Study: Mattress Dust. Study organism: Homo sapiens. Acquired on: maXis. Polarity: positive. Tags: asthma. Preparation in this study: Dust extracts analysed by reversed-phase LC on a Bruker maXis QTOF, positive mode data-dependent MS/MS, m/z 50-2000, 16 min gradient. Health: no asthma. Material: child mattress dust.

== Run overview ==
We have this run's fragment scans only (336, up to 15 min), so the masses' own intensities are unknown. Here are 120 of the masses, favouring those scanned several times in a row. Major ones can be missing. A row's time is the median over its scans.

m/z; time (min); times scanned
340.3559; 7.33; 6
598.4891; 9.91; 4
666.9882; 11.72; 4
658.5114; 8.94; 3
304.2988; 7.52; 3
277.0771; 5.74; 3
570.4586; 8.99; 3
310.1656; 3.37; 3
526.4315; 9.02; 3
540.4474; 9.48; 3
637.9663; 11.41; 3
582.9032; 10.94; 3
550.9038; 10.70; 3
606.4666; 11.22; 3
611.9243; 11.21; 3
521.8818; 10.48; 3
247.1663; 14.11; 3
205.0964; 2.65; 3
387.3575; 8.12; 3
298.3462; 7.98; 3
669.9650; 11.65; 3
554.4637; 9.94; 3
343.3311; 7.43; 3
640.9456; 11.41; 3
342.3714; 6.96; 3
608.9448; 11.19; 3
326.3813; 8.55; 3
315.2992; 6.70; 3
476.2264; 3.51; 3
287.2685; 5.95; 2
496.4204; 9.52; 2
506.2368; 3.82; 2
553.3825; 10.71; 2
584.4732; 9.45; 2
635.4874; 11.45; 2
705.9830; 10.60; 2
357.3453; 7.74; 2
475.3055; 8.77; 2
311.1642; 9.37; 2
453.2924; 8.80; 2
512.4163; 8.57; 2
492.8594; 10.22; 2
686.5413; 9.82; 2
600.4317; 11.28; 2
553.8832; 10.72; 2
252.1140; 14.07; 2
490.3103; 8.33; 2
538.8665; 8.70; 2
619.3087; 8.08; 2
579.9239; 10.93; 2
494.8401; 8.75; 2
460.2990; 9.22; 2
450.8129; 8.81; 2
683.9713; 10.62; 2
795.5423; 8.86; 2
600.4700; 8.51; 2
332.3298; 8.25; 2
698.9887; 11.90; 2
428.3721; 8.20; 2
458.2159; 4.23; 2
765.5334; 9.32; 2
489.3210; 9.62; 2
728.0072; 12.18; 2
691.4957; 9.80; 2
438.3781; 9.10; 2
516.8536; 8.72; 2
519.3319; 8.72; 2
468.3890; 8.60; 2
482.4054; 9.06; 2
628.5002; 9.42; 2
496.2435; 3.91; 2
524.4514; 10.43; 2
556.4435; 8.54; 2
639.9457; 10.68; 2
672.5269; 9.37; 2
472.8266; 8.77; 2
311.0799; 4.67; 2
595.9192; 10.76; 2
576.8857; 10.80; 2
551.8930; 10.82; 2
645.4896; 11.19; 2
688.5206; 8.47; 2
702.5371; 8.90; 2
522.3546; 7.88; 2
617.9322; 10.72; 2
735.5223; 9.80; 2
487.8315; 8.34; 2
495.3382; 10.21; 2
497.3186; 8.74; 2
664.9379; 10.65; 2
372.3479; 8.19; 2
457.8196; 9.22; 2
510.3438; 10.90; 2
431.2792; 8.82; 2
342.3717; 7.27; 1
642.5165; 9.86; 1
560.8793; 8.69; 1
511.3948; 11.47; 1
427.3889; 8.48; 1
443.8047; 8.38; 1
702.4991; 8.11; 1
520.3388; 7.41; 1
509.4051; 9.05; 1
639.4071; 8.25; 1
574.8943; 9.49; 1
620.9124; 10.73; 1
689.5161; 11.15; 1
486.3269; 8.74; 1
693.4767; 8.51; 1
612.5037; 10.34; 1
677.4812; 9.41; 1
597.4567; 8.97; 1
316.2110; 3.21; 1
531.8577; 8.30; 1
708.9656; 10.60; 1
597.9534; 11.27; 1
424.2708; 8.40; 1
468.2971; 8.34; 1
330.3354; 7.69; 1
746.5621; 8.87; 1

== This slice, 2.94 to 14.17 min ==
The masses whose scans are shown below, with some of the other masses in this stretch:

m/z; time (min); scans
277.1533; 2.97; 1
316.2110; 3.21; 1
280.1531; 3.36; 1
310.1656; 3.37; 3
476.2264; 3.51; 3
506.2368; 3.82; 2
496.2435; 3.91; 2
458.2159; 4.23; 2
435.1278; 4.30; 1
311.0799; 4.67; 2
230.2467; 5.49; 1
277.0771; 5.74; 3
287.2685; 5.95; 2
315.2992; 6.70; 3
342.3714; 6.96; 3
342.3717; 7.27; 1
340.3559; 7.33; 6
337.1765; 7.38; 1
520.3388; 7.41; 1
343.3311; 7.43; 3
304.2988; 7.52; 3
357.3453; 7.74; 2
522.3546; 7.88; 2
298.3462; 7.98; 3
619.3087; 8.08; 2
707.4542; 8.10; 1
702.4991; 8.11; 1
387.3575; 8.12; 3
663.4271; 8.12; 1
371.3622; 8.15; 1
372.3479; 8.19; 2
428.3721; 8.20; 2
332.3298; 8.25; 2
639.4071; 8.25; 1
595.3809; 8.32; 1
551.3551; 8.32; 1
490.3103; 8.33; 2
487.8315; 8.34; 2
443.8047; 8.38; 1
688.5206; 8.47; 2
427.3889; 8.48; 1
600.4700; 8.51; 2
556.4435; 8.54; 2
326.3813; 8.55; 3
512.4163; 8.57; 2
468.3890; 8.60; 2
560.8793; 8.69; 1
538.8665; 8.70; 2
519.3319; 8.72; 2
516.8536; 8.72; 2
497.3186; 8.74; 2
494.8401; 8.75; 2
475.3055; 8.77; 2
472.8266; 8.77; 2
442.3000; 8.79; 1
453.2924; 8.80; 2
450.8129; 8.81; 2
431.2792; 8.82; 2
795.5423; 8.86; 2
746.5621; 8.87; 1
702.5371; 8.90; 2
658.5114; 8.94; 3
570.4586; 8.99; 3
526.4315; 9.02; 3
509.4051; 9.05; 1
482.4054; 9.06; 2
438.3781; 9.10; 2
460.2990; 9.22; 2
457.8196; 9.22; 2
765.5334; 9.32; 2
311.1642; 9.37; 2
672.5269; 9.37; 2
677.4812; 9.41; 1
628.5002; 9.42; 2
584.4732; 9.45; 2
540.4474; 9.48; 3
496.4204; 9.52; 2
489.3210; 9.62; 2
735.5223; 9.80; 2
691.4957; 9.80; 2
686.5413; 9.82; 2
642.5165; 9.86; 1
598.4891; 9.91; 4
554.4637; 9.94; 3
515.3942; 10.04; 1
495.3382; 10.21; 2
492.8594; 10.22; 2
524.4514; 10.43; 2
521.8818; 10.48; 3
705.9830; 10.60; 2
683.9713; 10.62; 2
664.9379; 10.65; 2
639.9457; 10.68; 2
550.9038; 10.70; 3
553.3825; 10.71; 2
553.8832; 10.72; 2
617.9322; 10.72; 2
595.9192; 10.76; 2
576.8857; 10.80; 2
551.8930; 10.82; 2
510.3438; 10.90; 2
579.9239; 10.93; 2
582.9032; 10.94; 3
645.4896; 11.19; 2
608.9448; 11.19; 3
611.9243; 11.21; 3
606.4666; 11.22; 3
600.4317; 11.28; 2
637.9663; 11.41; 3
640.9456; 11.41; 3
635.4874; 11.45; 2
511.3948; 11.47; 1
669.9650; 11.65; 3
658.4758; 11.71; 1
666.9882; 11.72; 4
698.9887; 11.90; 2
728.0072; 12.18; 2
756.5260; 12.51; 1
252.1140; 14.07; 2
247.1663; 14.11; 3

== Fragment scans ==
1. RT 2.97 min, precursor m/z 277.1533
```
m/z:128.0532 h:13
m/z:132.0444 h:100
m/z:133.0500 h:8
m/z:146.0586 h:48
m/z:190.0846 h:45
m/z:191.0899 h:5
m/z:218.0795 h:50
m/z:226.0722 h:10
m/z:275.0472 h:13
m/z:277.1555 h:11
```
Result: Ion formula probably C15H21N2O3+.
Possible structures for C15H21N2O3 [M]+ (probability): C[N+](C)(C)CCOC(=O)CC1C(=O)Nc2ccccc21 (in silico) 0.13; something else 0.87
Peak formulas, by exact mass: m/z 132.0444 C8H6NO+; m/z 146.0586 C9H8NO+; m/z 190.0846 C11H12NO2+ (C4H9NO lost); m/z 218.0795 C12H12NO3+ (C3H9N lost); m/z 277.1555 C15H21N2O3+ precursor

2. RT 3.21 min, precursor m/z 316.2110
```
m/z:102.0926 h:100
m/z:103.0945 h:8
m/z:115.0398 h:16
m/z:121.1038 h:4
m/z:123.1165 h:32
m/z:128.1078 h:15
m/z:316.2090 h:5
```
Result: Ion C16H30NO5+, likely [M+H]+ of C16H29NO5; structure open.
Possible structures for C16H29NO5 [M+H]+ (probability): COC(=O)CCC(=O)OCCN1C(C)(C)CC(O)CC1(C)C 0.11; CC1(C)CC(OC(=O)CCCC(=O)O)CC(C)(C)N1CCO (in silico) 0.03; COC(=O)CCC(=O)OC1CC(C)(C)N(CCO)C(C)(C)C1 (in silico) 0.03; something else 0.83
Peak formulas, by exact mass: m/z 102.0926 C5H12NO+; m/z 115.0398 C5H7O3+; m/z 123.1165 C9H15+; m/z 128.1078 C7H14NO+; m/z 316.2090 C16H30NO5+ precursor

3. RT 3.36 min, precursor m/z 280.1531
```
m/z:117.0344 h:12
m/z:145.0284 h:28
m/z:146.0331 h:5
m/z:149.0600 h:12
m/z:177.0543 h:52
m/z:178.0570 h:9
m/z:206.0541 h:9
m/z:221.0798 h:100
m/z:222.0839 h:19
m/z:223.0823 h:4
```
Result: [M]+ of C15H22NO4, probably Feruloylcholine, COc1cc(C=CC(=O)OCC[N+](C)(C)C)ccc1O. Likely class: Cinnamic acids and derivatives.
Possible structures for C15H22NO4 [M]+ (probability): Feruloylcholine, COc1cc(C=CC(=O)OCC[N+](C)(C)C)ccc1O 0.77; COc1ccc(C=CC(=O)OCC[N+](C)(C)C)cc1O 0.05; something else 0.18
Peak formulas, by exact mass: m/z 117.0344 C8H5O+; m/z 145.0284 C9H5O2+; m/z 149.0600 C9H9O2+ (piece *C=Cc1ccc(O)c(OC)c1); m/z 177.0543 C10H9O3+ feruloyl acylium; m/z 221.0798 C12H13O4+ (piece *CCOC(=O)C=Cc1ccc(O)c(OC)c1)

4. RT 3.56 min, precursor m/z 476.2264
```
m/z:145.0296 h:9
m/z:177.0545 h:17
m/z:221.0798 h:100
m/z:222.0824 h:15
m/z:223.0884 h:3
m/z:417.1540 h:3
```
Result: Ion formula probably C25H34NO8+.
Peak formulas, by exact mass: m/z 145.0296 C9H5O2+; m/z 177.0545 C10H9O3+; m/z 221.0798 C12H13O4+

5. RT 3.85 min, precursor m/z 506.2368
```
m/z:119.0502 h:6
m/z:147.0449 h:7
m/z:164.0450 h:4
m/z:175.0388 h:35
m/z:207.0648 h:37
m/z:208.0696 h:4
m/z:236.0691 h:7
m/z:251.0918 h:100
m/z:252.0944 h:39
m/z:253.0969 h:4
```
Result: Ion formula probably C26H36NO9+.
Peak formulas, by exact mass: m/z 119.0502 C8H7O+; m/z 147.0449 C9H7O2+; m/z 175.0388 C10H7O3+; m/z 207.0648 C11H11O4+; m/z 236.0691 C15H10NO2+; m/z 251.0918 C13H15O5+

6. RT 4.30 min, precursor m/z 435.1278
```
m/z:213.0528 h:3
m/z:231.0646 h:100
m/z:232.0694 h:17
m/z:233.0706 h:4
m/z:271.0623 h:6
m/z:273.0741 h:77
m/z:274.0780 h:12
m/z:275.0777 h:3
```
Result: Ion C21H23O10+, likely [M+H]+ of C21H22O10; structure open.
Peak formulas, by exact mass: m/z 231.0646 C13H11O4+; m/z 273.0741 C15H13O5+

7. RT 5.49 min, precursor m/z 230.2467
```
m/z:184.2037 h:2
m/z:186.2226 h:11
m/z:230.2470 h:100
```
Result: Ion formula C14H32NO+; adduct and structure open.
Peak formulas, by exact mass: m/z 184.2037 C12H26N+ (C2H6O lost); m/z 186.2226 C12H28N+ (C2H4O lost); m/z 230.2470 C14H32NO+ precursor

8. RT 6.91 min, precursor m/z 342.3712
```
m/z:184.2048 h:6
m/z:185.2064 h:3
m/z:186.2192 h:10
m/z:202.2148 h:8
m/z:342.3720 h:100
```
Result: Ion formula probably C22H48NO+.
Peak formulas, by exact mass: m/z 184.2048 C12H26N+; m/z 186.2192 C12H28N+; m/z 202.2148 C12H28NO+; m/z 342.3720 C22H48NO+ precursor

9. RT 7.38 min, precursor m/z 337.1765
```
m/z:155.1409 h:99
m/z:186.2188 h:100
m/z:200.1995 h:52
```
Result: Ion formula C20H26NaO3+; adduct and structure open. Another ion of the same compound would help confirm this. Much of the strong signal is not assigned to this ion.

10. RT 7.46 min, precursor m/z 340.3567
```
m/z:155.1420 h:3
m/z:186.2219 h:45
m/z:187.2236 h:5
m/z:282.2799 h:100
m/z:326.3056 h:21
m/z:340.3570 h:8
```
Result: Ion C22H46NO+, likely [M]+ of C22H46NO; structure open. This scan alone may not settle the call.
Possible structures for C22H46NO [M]+ (probability): CCCCCCCCCC[N+](C)(C)CCCCCCCCC(C)=O (in silico) 0.19; something else 0.81
Peak formulas, by exact mass: m/z 186.2219 C12H28N+; m/z 282.2799 C18H36NO+ (C4H10 lost); m/z 340.3570 C22H46NO+ precursor

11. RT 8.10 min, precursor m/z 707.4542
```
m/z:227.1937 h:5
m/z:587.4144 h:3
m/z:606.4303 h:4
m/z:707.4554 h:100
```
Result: Ion formula probably C34H68NaO13+. This scan alone may not settle the call.

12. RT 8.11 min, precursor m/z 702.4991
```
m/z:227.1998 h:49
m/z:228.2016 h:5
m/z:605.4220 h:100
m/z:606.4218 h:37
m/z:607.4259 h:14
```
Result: Ion formula C34H72NO13+; adduct and structure open. This scan alone may not settle the call.
Peak formulas, by exact mass: m/z 227.1998 C14H27O2+; m/z 605.4220 C32H61O10+; m/z 606.4218 C31H60NO10+

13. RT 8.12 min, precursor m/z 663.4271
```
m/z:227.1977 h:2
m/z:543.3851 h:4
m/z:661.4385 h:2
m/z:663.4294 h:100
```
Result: Tentatively CCCCCCCCCCCC(=O)OCCOCCOCCOCCOCCOCCOCCOCCOCCOCCO or a related isomer (C32H64O12, [M+Na]+).
Peak formulas, by exact mass: m/z 227.1977 C14H27O2+; m/z 663.4294 C32H64NaO12+ precursor

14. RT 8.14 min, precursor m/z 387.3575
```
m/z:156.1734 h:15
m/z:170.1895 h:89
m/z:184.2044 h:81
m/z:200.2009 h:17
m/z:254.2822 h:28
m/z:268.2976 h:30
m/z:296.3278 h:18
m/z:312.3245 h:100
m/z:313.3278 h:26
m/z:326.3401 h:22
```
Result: Candidate ion formulas, none certain: C22H47N2O3+, score 0.39. Precursor loses C2H5NO2 to 312.3245. Small ions: 170.1895 C11H24N+, 156.1734 C10H22N+.

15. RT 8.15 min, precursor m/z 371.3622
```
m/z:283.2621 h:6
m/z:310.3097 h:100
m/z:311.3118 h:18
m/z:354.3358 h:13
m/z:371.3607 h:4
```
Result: Ion C22H47N2O2+, likely [M+H]+ of C22H46N2O2; structure open.
Peak formulas, by exact mass: m/z 283.2621 C18H35O2+ (C4H12N2 lost); m/z 310.3097 C20H40NO+ (C2H7NO lost); m/z 354.3358 C22H44NO2+ (NH3 lost); m/z 371.3607 C22H47N2O2+ precursor

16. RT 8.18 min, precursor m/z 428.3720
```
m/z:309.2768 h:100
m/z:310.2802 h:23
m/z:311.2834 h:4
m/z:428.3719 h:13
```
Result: Tentatively CCCCCCCCC=CCCCCCCCC(=O)OCC[N+](C)(CCO)CCO or a related isomer (C25H50NO4, [M]+).
Peak formulas, by exact mass: m/z 309.2768 C20H37O2+; m/z 428.3719 C25H50NO4+ precursor

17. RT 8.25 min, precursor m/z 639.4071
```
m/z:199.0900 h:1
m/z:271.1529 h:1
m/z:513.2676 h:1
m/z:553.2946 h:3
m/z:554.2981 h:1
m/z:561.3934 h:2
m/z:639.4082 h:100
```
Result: Likely Nonoxynol-9, CCCCCCCCCc1ccc(OCCOCCOCCOCCOCCOCCOCCOCCOCCO)cc1 or a close isomer (C33H60O10, [M+Na]+). This scan alone may not settle the call.
Possible structures for C33H60O10 [M+Na]+ (probability): Nonoxynol-9, CCCCCCCCCc1ccc(OCCOCCOCCOCCOCCOCCOCCOCCOCCO)cc1 0.36; CCCCCCCCCc1ccccc1OCCOCCOCCOCCOCCOCCOCCOCCOCCO 0.04; something else 0.60
Peak formulas, by exact mass: m/z 513.2676 C24H42NaO10+; m/z 553.2946 C27H46NaO10+ (C6H14 lost); m/z 639.4082 C33H60NaO10+ precursor

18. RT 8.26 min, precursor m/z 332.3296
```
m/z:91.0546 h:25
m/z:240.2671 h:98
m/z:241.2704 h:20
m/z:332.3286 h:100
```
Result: Tentatively dodecyl-[(4-ethylphenyl)methyl]-dimethylazanium, CCCCCCCCCCCC[N+](C)(C)Cc1ccc(CC)cc1 or a related isomer (C23H42N, [M]+). This scan alone may not settle the call.
Peak formulas, by exact mass: m/z 91.0546 C7H7+; m/z 240.2671 C16H34N+ (C7H8 lost); m/z 332.3286 C23H42N+ precursor

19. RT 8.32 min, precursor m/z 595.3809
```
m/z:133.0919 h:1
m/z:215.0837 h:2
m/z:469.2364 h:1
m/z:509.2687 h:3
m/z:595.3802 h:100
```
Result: Ion formula probably C33H55O9+. This scan alone may not settle the call.
Possible structures for C33H54O9 [M+H]+ (probability): CC(C)CCC(O)C(C)C1C(OC2OC(CO)C(O)C(O)C2O)CC2C3CC=C4CC(O)CCC4(C)C3CC(=O)C21C 0.16; something else 0.84
Peak formulas, by exact mass: m/z 215.0837 C17H11+; m/z 509.2687 C27H41O9+ (C6H14 lost); m/z 595.3802 C33H55O9+ precursor

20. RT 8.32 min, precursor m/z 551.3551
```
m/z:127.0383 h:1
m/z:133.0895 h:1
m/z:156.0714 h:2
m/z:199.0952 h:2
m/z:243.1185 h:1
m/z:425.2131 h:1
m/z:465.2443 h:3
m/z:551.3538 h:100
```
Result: Ion C29H52NaO8+, likely [M+Na]+ of C29H52O8; structure open.
Possible structures for C29H52O8 [M+Na]+ (probability): CCCCCCC(C)(C)c1ccc(OCCOCCOCCOCCOCCOCCOCCO)cc1 0.46; something else 0.54
Peak formulas, by exact mass: m/z 127.0383 C6H7O3+; m/z 425.2131 C20H34NaO8+; m/z 465.2443 C23H38NaO8+ (C6H14 lost); m/z 551.3538 C29H52NaO8+ precursor

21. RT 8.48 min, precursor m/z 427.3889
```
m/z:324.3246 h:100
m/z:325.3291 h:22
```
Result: Tentatively carboxymethyl-dimethyl-[3-(octadecanoylamino)propyl]azanium, CCCCCCCCCCCCCCCCCC(=O)NCCC[N+](C)(C)CC(=O)[O-] or a related isomer (C25H50N2O3, [M+H]+).
Peak formulas, by exact mass: m/z 324.3246 C21H42NO+

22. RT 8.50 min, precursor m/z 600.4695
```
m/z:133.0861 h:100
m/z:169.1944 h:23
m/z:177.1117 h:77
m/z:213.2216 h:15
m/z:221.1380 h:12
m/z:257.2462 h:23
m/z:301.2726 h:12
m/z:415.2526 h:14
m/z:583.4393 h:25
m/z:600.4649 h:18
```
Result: Tentatively Polidocanol, CCCCCCCCCCCCOCCOCCOCCOCCOCCOCCOCCOCCOCCO or a related isomer (C30H62O10, [M+NH4]+). Likely class: Organooxygen compounds.
Peak formulas, by exact mass: m/z 169.1944 C12H25+; m/z 213.2216 C14H29O+; m/z 221.1380 C10H21O5+; m/z 257.2462 C16H33O2+; m/z 301.2726 C18H37O3+; m/z 415.2526 C18H39O10+; m/z 583.4393 C30H63O10+ (NH3 lost); m/z 600.4649 C30H66NO10+ precursor

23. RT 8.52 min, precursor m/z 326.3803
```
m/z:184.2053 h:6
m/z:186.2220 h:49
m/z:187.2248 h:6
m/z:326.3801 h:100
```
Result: Likely Didecyl-dimethylammonium, CCCCCCCCCC[N+](C)(C)CCCCCCCCCC or a close isomer (C22H48N, [M]+). This scan alone may not settle the call.
Possible structures for C22H48N [M]+ (probability): Didecyl-dimethylammonium, CCCCCCCCCC[N+](C)(C)CCCCCCCCCC 0.36; dodecyl-dimethyl-octylazanium, CCCCCCCCCCCC[N+](C)(C)CCCCCCCC 0.04; something else 0.60
Peak formulas, by exact mass: m/z 184.2053 C12H26N+; m/z 186.2220 C12H28N+; m/z 326.3801 C22H48N+ precursor

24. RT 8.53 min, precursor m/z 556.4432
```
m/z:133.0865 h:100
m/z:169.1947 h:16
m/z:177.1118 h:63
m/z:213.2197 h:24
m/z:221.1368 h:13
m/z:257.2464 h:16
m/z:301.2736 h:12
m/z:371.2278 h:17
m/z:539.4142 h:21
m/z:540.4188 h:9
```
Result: Tentatively Octaethylene glycol monododecyl ether, CCCCCCCCCCCCOCCOCCOCCOCCOCCOCCOCCOCCO or a related isomer (C28H58O9, [M+NH4]+).
Peak formulas, by exact mass: m/z 169.1947 C12H25+; m/z 213.2197 C14H29O+; m/z 221.1368 C10H21O5+; m/z 257.2464 C16H33O2+; m/z 301.2736 C18H37O3+; m/z 371.2278 C16H35O9+; m/z 539.4142 C28H59O9+ (NH3 lost)

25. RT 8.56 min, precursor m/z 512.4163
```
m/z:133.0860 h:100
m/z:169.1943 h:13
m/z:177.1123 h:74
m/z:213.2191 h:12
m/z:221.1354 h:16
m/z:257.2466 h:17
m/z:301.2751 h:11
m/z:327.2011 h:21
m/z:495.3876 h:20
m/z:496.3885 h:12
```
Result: Tentatively Dodecylheptaglycol, CCCCCCCCCCCCOCCOCCOCCOCCOCCOCCOCCO or a related isomer (C26H54O8, [M+NH4]+).
Peak formulas, by exact mass: m/z 169.1943 C12H25+; m/z 213.2191 C14H29O+; m/z 221.1354 C10H21O5+; m/z 257.2466 C16H33O2+; m/z 327.2011 C14H31O8+; m/z 495.3876 C26H55O8+ (NH3 lost); m/z 496.3885 C25H54NO8+ (CH4 lost)

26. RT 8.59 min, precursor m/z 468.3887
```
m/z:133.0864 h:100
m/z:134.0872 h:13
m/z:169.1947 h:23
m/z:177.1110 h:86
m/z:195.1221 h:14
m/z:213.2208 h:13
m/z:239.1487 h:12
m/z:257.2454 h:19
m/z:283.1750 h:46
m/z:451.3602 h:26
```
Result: Tentatively Hexaethylene glycol monododecyl ether, CCCCCCCCCCCCOCCOCCOCCOCCOCCOCCO or a related isomer (C24H50O7, [M+NH4]+).
Peak formulas, by exact mass: m/z 169.1947 C12H25+; m/z 195.1221 C8H19O5+; m/z 213.2208 C14H29O+; m/z 239.1487 C10H23O6+; m/z 257.2454 C16H33O2+; m/z 283.1750 C12H27O7+; m/z 451.3602 C24H51O7+ (NH3 lost)

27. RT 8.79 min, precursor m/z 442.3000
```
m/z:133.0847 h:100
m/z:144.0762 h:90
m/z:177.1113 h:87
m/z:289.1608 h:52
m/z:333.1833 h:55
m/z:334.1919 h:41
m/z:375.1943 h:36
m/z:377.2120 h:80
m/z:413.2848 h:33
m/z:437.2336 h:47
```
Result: Ion formula probably C20H44NO9+. Much of the strong signal is not assigned to this ion.

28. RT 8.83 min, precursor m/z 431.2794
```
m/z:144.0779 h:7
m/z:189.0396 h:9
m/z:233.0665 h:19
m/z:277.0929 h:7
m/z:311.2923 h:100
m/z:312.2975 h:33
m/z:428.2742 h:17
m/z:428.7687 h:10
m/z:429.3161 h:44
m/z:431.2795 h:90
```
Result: Ion formula C26H39O5+; adduct and structure open. This scan alone may not settle the call.

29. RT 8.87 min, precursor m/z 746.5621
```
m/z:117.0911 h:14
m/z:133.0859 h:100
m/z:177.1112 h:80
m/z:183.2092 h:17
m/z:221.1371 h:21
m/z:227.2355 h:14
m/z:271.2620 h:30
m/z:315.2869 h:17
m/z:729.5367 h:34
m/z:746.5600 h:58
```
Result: Ion formula probably C37H80NO13+.
Possible structures for C37H76O13 [M+NH4]+ (probability): CCCCCCCCCCCCCOCCOCCOCCOCCOCCOCCOCCOCCOCCOCCOCCOCCO 0.28; CC(C)CCCCCCCCCCOCCOCCOCCOCCOCCOCCOCCOCCOCCOCCOCCOCCO 0.04; CCCCCCC(CCCCC)COCCOCCOCCOCCOCCOCCOCCOCCOCCOCCOCCOCCO 0.03; something else 0.65
Peak formulas, by exact mass: m/z 117.0911 C6H13O2+; m/z 183.2092 C13H27+; m/z 221.1371 C10H21O5+; m/z 227.2355 C15H31O+; m/z 271.2620 C17H35O2+; m/z 315.2869 C19H39O3+; m/z 729.5367 C37H77O13+ (NH3 lost); m/z 746.5600 C37H80NO13+ precursor

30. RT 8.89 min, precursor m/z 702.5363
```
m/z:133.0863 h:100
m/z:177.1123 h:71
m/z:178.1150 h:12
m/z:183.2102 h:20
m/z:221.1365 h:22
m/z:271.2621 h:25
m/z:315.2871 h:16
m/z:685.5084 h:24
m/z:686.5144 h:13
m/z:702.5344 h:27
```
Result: Ion C35H76NO12+, likely [M+NH4]+ of C35H72O12; structure open. Likely class: Organooxygen compounds.
Possible structures for C35H72O12 [M+NH4]+ (probability): CCCCCCCCCCCCCOCCOCCOCCOCCOCCOCCOCCOCCOCCOCCOCCO 0.32; CC(C)CCCCCCCCCCOCCOCCOCCOCCOCCOCCOCCOCCOCCOCCOCCO 0.04; something else 0.64
Peak formulas, by exact mass: m/z 183.2102 C13H27+; m/z 221.1365 C10H21O5+; m/z 271.2621 C17H35O2+; m/z 315.2871 C19H39O3+; m/z 685.5084 C35H73O12+ (NH3 lost); m/z 702.5344 C35H76NO12+ precursor

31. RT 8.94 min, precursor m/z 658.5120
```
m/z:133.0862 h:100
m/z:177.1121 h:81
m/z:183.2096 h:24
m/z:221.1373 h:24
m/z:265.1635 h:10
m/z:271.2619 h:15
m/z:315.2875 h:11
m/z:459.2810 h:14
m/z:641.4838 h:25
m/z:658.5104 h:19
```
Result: Tentatively C13-Alcohol-10-ethoxylate, CCCCCCCCCCCCCOCCOCCOCCOCCOCCOCCOCCOCCOCCOCCO or a related isomer (C33H68O11, [M+NH4]+).
Possible structures for C33H68O11 [M+NH4]+ (probability): C13-Alcohol-10-ethoxylate, CCCCCCCCCCCCCOCCOCCOCCOCCOCCOCCOCCOCCOCCOCCO 0.41; CC(C)CCCCCCCCCCOCCOCCOCCOCCOCCOCCOCCOCCOCCOCCO 0.04; something else 0.55
Peak formulas, by exact mass: m/z 183.2096 C13H27+; m/z 221.1373 C10H21O5+; m/z 265.1635 C12H25O6+; m/z 271.2619 C17H35O2+; m/z 315.2875 C19H39O3+; m/z 459.2810 C20H43O11+; m/z 641.4838 C33H69O11+ (NH3 lost); m/z 658.5104 C33H72NO11+ precursor

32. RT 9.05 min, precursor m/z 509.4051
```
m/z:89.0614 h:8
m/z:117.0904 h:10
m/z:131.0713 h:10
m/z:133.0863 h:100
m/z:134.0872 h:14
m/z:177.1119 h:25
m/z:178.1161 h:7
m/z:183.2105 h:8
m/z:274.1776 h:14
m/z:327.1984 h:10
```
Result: Ion formula probably C27H57O8+.
Possible structures for C27H56O8 [M+H]+ (probability): CCCCCCCCCCCCCOCCOCCOCCOCCOCCOCCOCCO 0.08; CC(C)CCCCCCCCCCOCCOCCOCCOCCOCCOCCOCCO 0.05; something else 0.87
Peak formulas, by exact mass: m/z 117.0904 C6H13O2+; m/z 131.0713 C6H11O3+; m/z 183.2105 C13H27+; m/z 327.1984 C14H31O8+

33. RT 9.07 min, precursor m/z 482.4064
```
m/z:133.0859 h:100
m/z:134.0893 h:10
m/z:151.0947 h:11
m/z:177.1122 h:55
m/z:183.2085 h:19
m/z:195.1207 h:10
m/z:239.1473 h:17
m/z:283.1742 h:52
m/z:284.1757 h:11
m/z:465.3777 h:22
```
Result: Ion C25H56NO7+, likely [M+NH4]+ of C25H52O7; structure open.
Possible structures for C25H52O7 [M+NH4]+ (probability): CCCCCCCCCCCCCOCCOCCOCCOCCOCCOCCO 0.24; CCCCCCCCCCCC(C)OCCOCCOCCOCCOCCOCCO (in silico) 0.08; something else 0.68
Peak formulas, by exact mass: m/z 151.0947 C6H15O4+; m/z 183.2085 C13H27+; m/z 195.1207 C8H19O5+; m/z 239.1473 C10H23O6+; m/z 283.1742 C12H27O7+; m/z 465.3777 C25H53O7+ (NH3 lost)

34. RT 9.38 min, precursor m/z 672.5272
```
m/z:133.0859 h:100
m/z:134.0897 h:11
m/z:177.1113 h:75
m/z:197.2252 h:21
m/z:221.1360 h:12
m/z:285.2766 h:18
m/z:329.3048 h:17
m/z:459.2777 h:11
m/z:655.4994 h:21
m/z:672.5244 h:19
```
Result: Tentatively CCCCCCCCCCCCCCOCCOCCOCCOCCOCCOCCOCCOCCOCCOCCO or a related isomer (C34H70O11, [M+NH4]+).
Peak formulas, by exact mass: m/z 197.2252 C14H29+; m/z 221.1360 C10H21O5+; m/z 285.2766 C18H37O2+; m/z 329.3048 C20H41O3+; m/z 459.2777 C20H43O11+; m/z 655.4994 C34H71O11+ (NH3 lost); m/z 672.5244 C34H74NO11+ precursor

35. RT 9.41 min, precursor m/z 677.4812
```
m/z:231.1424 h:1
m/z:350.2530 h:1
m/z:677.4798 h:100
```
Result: Elutes with scan 34, and together they fit one molecule, C34H70O11, as [M+NH4]+ there and [M+Na]+ here. The ion is then C34H70NaO11+.

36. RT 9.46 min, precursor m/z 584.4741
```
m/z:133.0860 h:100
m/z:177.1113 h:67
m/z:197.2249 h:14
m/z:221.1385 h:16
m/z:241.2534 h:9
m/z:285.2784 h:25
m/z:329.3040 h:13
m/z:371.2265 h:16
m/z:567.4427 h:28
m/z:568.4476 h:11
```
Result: Tentatively CCCCCCCCCCCCCCOCCOCCOCCOCCOCCOCCOCCOCCO or a related isomer (C30H62O9, [M+NH4]+).
Peak formulas, by exact mass: m/z 197.2249 C14H29+; m/z 221.1385 C10H21O5+; m/z 241.2534 C16H33O+; m/z 285.2784 C18H37O2+; m/z 371.2265 C16H35O9+; m/z 567.4427 C30H63O9+ (NH3 lost)

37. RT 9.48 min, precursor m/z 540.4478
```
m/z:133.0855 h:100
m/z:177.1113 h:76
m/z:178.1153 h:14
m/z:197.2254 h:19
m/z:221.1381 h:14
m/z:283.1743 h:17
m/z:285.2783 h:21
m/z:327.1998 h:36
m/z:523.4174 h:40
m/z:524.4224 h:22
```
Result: Ion C28H62NO8+, likely [M+NH4]+ of C28H58O8; structure open. This scan alone may not settle the call.
Possible structures for C28H58O8 [M+NH4]+ (probability): CCCCCCCCCCCCCCOCCOCCOCCOCCOCCOCCOCCO 0.36; something else 0.64
Peak formulas, by exact mass: m/z 197.2254 C14H29+; m/z 283.1743 C12H27O7+; m/z 285.2783 C18H37O2+; m/z 327.1998 C14H31O8+; m/z 523.4174 C28H59O8+ (NH3 lost)

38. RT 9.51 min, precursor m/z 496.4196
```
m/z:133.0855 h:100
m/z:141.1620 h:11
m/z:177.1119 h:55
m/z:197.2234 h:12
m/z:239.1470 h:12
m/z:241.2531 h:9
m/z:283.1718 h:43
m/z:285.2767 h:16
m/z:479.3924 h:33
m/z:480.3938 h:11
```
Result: Ion C26H58NO7+, likely [M+NH4]+ of C26H54O7; structure open. This scan alone may not settle the call.
Possible structures for C26H54O7 [M+NH4]+ (probability): 3,6,9,12,15,18-Hexaoxadotriacontan-1-ol, CCCCCCCCCCCCCCOCCOCCOCCOCCOCCOCCO 0.35; CCCCCCCCCCCCC(C)OCCOCCOCCOCCOCCOCCO (in silico) 0.06; something else 0.59
Peak formulas, by exact mass: m/z 141.1620 C10H21+; m/z 239.1470 C10H23O6+; m/z 241.2531 C16H33O+; m/z 283.1718 C12H27O7+; m/z 479.3924 C26H55O7+ (NH3 lost)

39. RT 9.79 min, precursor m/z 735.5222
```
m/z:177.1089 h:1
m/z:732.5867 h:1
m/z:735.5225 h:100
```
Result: Ion formula probably C37H76NaO12+. Another ion of the same compound would help confirm this.

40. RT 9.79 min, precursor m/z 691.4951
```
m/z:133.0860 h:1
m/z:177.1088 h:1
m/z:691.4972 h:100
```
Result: Ion formula probably C35H72NaO11+. Another ion of the same compound would help confirm this.

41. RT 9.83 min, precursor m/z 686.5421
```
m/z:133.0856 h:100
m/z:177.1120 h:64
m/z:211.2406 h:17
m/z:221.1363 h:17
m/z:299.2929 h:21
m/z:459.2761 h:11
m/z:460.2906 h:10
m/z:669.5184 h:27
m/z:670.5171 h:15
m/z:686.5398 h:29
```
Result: Ion formula probably C35H76NO11+. This scan alone may not settle the call.
Possible structures for C35H72O11 [M+NH4]+ (probability): CCCCCCCCCCCCCCCOCCOCCOCCOCCOCCOCCOCCOCCOCCOCCO 0.29; something else 0.71
Peak formulas, by exact mass: m/z 211.2406 C15H31+; m/z 221.1363 C10H21O5+; m/z 299.2929 C19H39O2+; m/z 459.2761 C20H43O11+; m/z 669.5184 C35H73O11+ (NH3 lost); m/z 686.5398 C35H76NO11+ precursor

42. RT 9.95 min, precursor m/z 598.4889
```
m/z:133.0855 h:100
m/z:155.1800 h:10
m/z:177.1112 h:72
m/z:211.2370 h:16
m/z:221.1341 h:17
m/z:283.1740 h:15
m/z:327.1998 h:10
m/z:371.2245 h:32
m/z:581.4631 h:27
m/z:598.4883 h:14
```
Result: Tentatively CCCCCCCCCCCCCCCOCCOCCOCCOCCOCCOCCOCCOCCO or a related isomer (C31H64O9, [M+NH4]+). Likely class: Organooxygen compounds.
Possible structures for C31H64O9 [M+NH4]+ (probability): CCCCCCCCCCCCCCCOCCOCCOCCOCCOCCOCCOCCOCCO 0.41; something else 0.59
Peak formulas, by exact mass: m/z 155.1800 C11H23+; m/z 221.1341 C17H17+; m/z 283.1740 C12H27O7+; m/z 327.1998 C14H31O8+; m/z 371.2245 C16H35O9+; m/z 581.4631 C31H65O9+ (NH3 lost); m/z 598.4883 C31H68NO9+ precursor

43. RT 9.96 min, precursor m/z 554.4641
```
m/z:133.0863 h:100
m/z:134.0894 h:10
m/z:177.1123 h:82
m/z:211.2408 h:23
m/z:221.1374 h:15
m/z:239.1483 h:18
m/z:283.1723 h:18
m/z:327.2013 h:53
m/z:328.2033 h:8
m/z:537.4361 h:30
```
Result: Tentatively CCCCCCCCCCCCCCCOCCOCCOCCOCCOCCOCCOCCO or a related isomer (C29H60O8, [M+NH4]+). Likely class: Organooxygen compounds.
Peak formulas, by exact mass: m/z 211.2408 C15H31+; m/z 239.1483 C10H23O6+; m/z 283.1723 C12H27O7+; m/z 327.2013 C14H31O8+; m/z 537.4361 C29H61O8+ (NH3 lost)

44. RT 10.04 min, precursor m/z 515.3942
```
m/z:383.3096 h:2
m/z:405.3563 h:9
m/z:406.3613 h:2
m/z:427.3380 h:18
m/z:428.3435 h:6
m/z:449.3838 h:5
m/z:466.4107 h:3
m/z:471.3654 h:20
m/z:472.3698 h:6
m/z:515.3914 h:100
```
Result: Tentatively CCCCCCCCCCCCCCCOCCOCCOCCOCCOCCOCCO or a related isomer (C27H56O7, [M+Na]+). Likely class: Organooxygen compounds. Another ion of the same compound would help confirm this.
Peak formulas, by exact mass: m/z 383.3096 C21H44NaO4+; m/z 405.3563 C23H49O5+; m/z 449.3838 C25H53O6+ (C2H3NaO lost); m/z 515.3914 C27H56NaO7+ precursor

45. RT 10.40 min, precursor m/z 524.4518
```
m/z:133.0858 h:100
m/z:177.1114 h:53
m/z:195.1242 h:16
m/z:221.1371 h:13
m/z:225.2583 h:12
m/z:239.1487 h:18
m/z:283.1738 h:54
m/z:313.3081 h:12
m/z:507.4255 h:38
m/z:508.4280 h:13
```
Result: Tentatively CCCCCCCCCCCCCCCCOCCOCCOCCOCCOCCOCCO or a related isomer (C28H58O7, [M+NH4]+). Likely class: Organooxygen compounds.
Possible structures for C28H58O7 [M+NH4]+ (probability): CCCCCCCCCCCCCCCCOCCOCCOCCOCCOCCOCCO 0.41; something else 0.59
Peak formulas, by exact mass: m/z 195.1242 C8H19O5+; m/z 225.2583 C16H33+; m/z 239.1487 C10H23O6+; m/z 283.1738 C12H27O7+; m/z 507.4255 C28H59O7+ (NH3 lost)

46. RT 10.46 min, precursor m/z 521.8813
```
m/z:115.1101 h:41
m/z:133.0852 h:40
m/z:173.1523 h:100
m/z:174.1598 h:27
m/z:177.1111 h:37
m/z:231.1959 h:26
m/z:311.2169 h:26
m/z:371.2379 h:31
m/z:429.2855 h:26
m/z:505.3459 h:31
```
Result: Small ions: 174.1598 C8H20N3O+.

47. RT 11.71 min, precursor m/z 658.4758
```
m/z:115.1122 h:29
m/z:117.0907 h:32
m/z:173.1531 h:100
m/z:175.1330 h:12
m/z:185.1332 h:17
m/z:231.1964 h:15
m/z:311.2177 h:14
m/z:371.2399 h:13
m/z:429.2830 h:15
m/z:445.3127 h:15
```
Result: Candidate ion formulas, none certain: C36H69NO7P+, score 0.13.

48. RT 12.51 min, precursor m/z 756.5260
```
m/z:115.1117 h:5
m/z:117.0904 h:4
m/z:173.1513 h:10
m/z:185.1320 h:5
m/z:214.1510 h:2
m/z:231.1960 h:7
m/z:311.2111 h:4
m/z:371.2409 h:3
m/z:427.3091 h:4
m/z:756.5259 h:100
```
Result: Candidate ion formulas, none certain: C41H74NO11+, score 0.31.

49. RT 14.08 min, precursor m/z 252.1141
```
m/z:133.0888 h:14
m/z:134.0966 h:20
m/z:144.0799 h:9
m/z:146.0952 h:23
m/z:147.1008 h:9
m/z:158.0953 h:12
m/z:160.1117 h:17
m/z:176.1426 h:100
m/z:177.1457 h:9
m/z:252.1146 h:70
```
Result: Candidate ion formulas, none certain: C14H19ClNO+, score 0.28.

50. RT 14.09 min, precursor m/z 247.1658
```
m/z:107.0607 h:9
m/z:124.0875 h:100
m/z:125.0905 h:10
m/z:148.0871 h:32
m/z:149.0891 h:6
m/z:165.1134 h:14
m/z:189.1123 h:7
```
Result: Ion formula probably C12H19N6+.
Peak formulas, by exact mass: m/z 107.0607 C6H7N2+; m/z 124.0875 C6H10N3+; m/z 148.0871 C8H10N3+ (C4H9N3 lost); m/z 165.1134 C8H13N4+ (C4H6N2 lost); m/z 189.1123 C10H13N4+ (C2H6N2 lost)

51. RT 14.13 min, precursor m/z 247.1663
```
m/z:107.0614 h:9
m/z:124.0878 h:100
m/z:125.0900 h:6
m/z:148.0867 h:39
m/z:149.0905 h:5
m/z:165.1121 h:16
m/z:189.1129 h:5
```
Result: Ion formula probably C12H19N6+.
Peak formulas, by exact mass: m/z 107.0614 C6H7N2+; m/z 124.0878 C6H10N3+; m/z 148.0867 C8H10N3+ (C4H9N3 lost); m/z 165.1121 C8H13N4+ (C4H6N2 lost); m/z 189.1129 C10H13N4+ (C2H6N2 lost)

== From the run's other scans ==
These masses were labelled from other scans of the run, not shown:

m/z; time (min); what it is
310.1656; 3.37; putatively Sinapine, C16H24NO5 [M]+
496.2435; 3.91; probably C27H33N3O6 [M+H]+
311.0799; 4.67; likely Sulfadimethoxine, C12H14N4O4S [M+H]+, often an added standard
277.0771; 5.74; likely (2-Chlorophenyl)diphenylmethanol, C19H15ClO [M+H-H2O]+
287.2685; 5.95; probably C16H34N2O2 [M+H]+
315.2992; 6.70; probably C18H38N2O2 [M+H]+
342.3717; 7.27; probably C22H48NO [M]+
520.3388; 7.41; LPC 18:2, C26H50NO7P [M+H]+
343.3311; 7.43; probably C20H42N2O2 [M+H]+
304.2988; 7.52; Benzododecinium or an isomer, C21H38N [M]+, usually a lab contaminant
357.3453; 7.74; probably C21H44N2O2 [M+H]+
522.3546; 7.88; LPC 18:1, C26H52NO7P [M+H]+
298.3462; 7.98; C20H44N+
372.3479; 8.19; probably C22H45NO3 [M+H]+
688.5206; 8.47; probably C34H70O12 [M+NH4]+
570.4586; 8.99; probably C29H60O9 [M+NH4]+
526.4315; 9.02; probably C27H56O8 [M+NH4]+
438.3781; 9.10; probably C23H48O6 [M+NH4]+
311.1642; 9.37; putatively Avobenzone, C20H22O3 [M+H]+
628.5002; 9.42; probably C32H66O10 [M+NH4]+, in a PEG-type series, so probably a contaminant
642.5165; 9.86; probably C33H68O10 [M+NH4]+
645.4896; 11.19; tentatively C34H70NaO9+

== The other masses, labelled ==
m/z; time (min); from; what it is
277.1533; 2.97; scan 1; tentatively C15H21N2O3+
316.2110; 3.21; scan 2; probably C16H29NO5 [M+H]+
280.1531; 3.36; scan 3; likely Feruloylcholine, C15H22NO4 [M]+
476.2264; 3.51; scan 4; tentatively C25H34NO8+
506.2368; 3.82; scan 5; tentatively C26H36NO9+
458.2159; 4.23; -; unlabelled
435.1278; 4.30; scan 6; probably C21H22O10 [M+H]+
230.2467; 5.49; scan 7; C14H32NO+
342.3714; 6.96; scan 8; tentatively C22H48NO+
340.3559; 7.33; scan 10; probably C22H46NO [M]+
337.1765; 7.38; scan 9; probably C20H26NaO3+ (the spectrum may be mixed)
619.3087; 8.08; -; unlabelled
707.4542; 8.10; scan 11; tentatively C34H68NaO13+
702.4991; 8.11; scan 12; probably C34H72NO13+
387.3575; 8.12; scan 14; unlabelled
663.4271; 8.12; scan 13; tentatively CCCCCCCCCCCC(=O)OCCOCCOCCOCCOCCOCCOCCOCCOCCOCCO or an isomer, C32H64O12 [M+Na]+, usually a lab contaminant
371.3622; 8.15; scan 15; probably C22H46N2O2 [M+H]+
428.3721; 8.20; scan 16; tentatively CCCCCCCCC=CCCCCCCCC(=O)OCC[N+](C)(CCO)CCO or an isomer, C25H50NO4 [M]+, usually a lab contaminant
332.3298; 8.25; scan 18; tentatively dodecyl-[(4-ethylphenyl)methyl]-dimethylazanium or an isomer, C23H42N [M]+, usually a lab contaminant
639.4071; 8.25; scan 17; likely Nonoxynol-9 or an isomer, C33H60O10 [M+Na]+, usually a lab contaminant
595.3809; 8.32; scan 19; tentatively C33H55O9+
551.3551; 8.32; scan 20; probably C29H52O8 [M+Na]+
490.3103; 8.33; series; probably an ethoxylated polymer, in a series 44.026 Da apart in neutral mass
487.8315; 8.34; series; probably an ethoxylated polymer, in a series 44.026 Da apart in neutral mass
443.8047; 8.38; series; probably an ethoxylated polymer, in a series 44.026 Da apart in neutral mass
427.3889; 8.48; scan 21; tentatively carboxymethyl-dimethyl-[3-(octadecanoylamino)propyl]azanium or an isomer, C25H50N2O3 [M+H]+, usually a lab contaminant
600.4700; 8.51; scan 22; tentatively Polidocanol or an isomer, C30H62O10 [M+NH4]+, usually a lab contaminant
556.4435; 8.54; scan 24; tentatively Octaethylene glycol monododecyl ether or an isomer, C28H58O9 [M+NH4]+, usually a lab contaminant
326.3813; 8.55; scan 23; likely Didecyl-dimethylammonium or an isomer, C22H48N [M]+, usually a lab contaminant
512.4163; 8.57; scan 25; tentatively Dodecylheptaglycol or an isomer, C26H54O8 [M+NH4]+, usually a lab contaminant
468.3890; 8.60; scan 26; tentatively Hexaethylene glycol monododecyl ether or an isomer, C24H50O7 [M+NH4]+, usually a lab contaminant
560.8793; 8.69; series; probably an ethoxylated polymer, in a series 44.026 Da apart in neutral mass
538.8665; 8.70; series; probably an ethoxylated polymer, in a series 44.026 Da apart in neutral mass
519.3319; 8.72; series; probably an ethoxylated polymer, in a series 44.026 Da apart in neutral mass
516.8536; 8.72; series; probably an ethoxylated polymer, in a series 44.026 Da apart in neutral mass
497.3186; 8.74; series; probably an ethoxylated polymer, in a series 44.026 Da apart in neutral mass
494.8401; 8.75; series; probably an ethoxylated polymer, in a series 44.026 Da apart in neutral mass
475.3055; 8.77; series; probably an ethoxylated polymer, in a series 44.026 Da apart in neutral mass
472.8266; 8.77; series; probably an ethoxylated polymer, in a series 44.026 Da apart in neutral mass
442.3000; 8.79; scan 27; tentatively C20H44NO9+ (the spectrum may be mixed)
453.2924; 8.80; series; probably an ethoxylated polymer, in a series 44.026 Da apart in neutral mass
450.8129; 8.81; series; probably an ethoxylated polymer, in a series 44.026 Da apart in neutral mass
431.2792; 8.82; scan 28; probably C26H39O5+, in a PEG-type series, so probably a contaminant
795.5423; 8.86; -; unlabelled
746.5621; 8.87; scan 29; tentatively C37H80NO13+
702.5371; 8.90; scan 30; probably C35H72O12 [M+NH4]+
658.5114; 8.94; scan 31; tentatively C13-Alcohol-10-ethoxylate or an isomer, C33H68O11 [M+NH4]+, usually a lab contaminant
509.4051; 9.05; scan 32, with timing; probably [M+H]+ of the molecule that gives 526.4315 (C27H56O8)
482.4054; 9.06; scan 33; probably C25H52O7 [M+NH4]+
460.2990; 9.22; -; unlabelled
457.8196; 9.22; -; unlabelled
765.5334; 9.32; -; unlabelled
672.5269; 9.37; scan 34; tentatively CCCCCCCCCCCCCCOCCOCCOCCOCCOCCOCCOCCOCCOCCOCCO or an isomer, C34H70O11 [M+NH4]+, usually a lab contaminant
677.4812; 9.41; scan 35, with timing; probably [M+Na]+ of the molecule that gives 672.5269 (C34H70O11), usually a lab contaminant
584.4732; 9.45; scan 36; tentatively CCCCCCCCCCCCCCOCCOCCOCCOCCOCCOCCOCCOCCO or an isomer, C30H62O9 [M+NH4]+, usually a lab contaminant
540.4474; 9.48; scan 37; probably C28H58O8 [M+NH4]+, in a PEG-type series, so probably a contaminant
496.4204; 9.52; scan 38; probably C26H54O7 [M+NH4]+, in a PEG-type series, so probably a contaminant
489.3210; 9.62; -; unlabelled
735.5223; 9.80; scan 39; tentatively C37H76NaO12+
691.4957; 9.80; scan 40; tentatively C35H72NaO11+
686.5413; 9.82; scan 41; tentatively C35H76NO11+
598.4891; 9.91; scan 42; tentatively CCCCCCCCCCCCCCCOCCOCCOCCOCCOCCOCCOCCOCCO or an isomer, C31H64O9 [M+NH4]+, usually a lab contaminant
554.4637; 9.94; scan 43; tentatively CCCCCCCCCCCCCCCOCCOCCOCCOCCOCCOCCOCCO or an isomer, C29H60O8 [M+NH4]+, usually a lab contaminant
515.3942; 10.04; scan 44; tentatively CCCCCCCCCCCCCCCOCCOCCOCCOCCOCCOCCO or an isomer, C27H56O7 [M+Na]+, usually a lab contaminant
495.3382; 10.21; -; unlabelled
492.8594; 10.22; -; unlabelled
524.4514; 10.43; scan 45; tentatively CCCCCCCCCCCCCCCCOCCOCCOCCOCCOCCOCCO or an isomer, C28H58O7 [M+NH4]+, usually a lab contaminant
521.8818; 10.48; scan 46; unlabelled
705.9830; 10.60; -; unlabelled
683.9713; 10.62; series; probably an ethoxylated polymer, in a series 44.026 Da apart in neutral mass
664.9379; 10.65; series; probably an ethoxylated polymer, in a series 44.026 Da apart in neutral mass
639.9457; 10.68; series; probably an ethoxylated polymer, in a series 44.026 Da apart in neutral mass
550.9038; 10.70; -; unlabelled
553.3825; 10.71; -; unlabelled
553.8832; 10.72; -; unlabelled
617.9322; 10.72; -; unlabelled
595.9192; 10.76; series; probably an ethoxylated polymer, in a series 44.026 Da apart in neutral mass
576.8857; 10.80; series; probably an ethoxylated polymer, in a series 44.026 Da apart in neutral mass
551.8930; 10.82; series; probably an ethoxylated polymer, in a series 44.026 Da apart in neutral mass
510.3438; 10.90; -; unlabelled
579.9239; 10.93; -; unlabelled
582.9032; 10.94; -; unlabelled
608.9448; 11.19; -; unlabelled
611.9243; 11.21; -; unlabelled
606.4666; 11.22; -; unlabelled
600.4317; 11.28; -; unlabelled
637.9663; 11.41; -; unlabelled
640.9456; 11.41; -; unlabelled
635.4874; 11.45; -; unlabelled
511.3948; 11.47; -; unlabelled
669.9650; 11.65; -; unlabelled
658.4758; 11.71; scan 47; unlabelled
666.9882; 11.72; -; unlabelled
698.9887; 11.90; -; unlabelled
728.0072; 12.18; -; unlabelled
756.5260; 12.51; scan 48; unlabelled
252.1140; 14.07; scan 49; unlabelled
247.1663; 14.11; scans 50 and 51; tentatively C12H19N6+

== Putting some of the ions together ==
- At 9.02 min, 2 masses probably come from one molecule, C27H56O8: 526.4315 [M+NH4]+ and 509.4051 [M+H]+.
- At 9.37 min, 2 masses probably come from one molecule, tentatively CCCCCCCCCCCCCCOCCOCCOCCOCCOCCOCCOCCOCCOCCOCCO or an isomer (C34H70O11), usually a lab contaminant: 672.5269 [M+NH4]+ and 677.4812 [M+Na]+.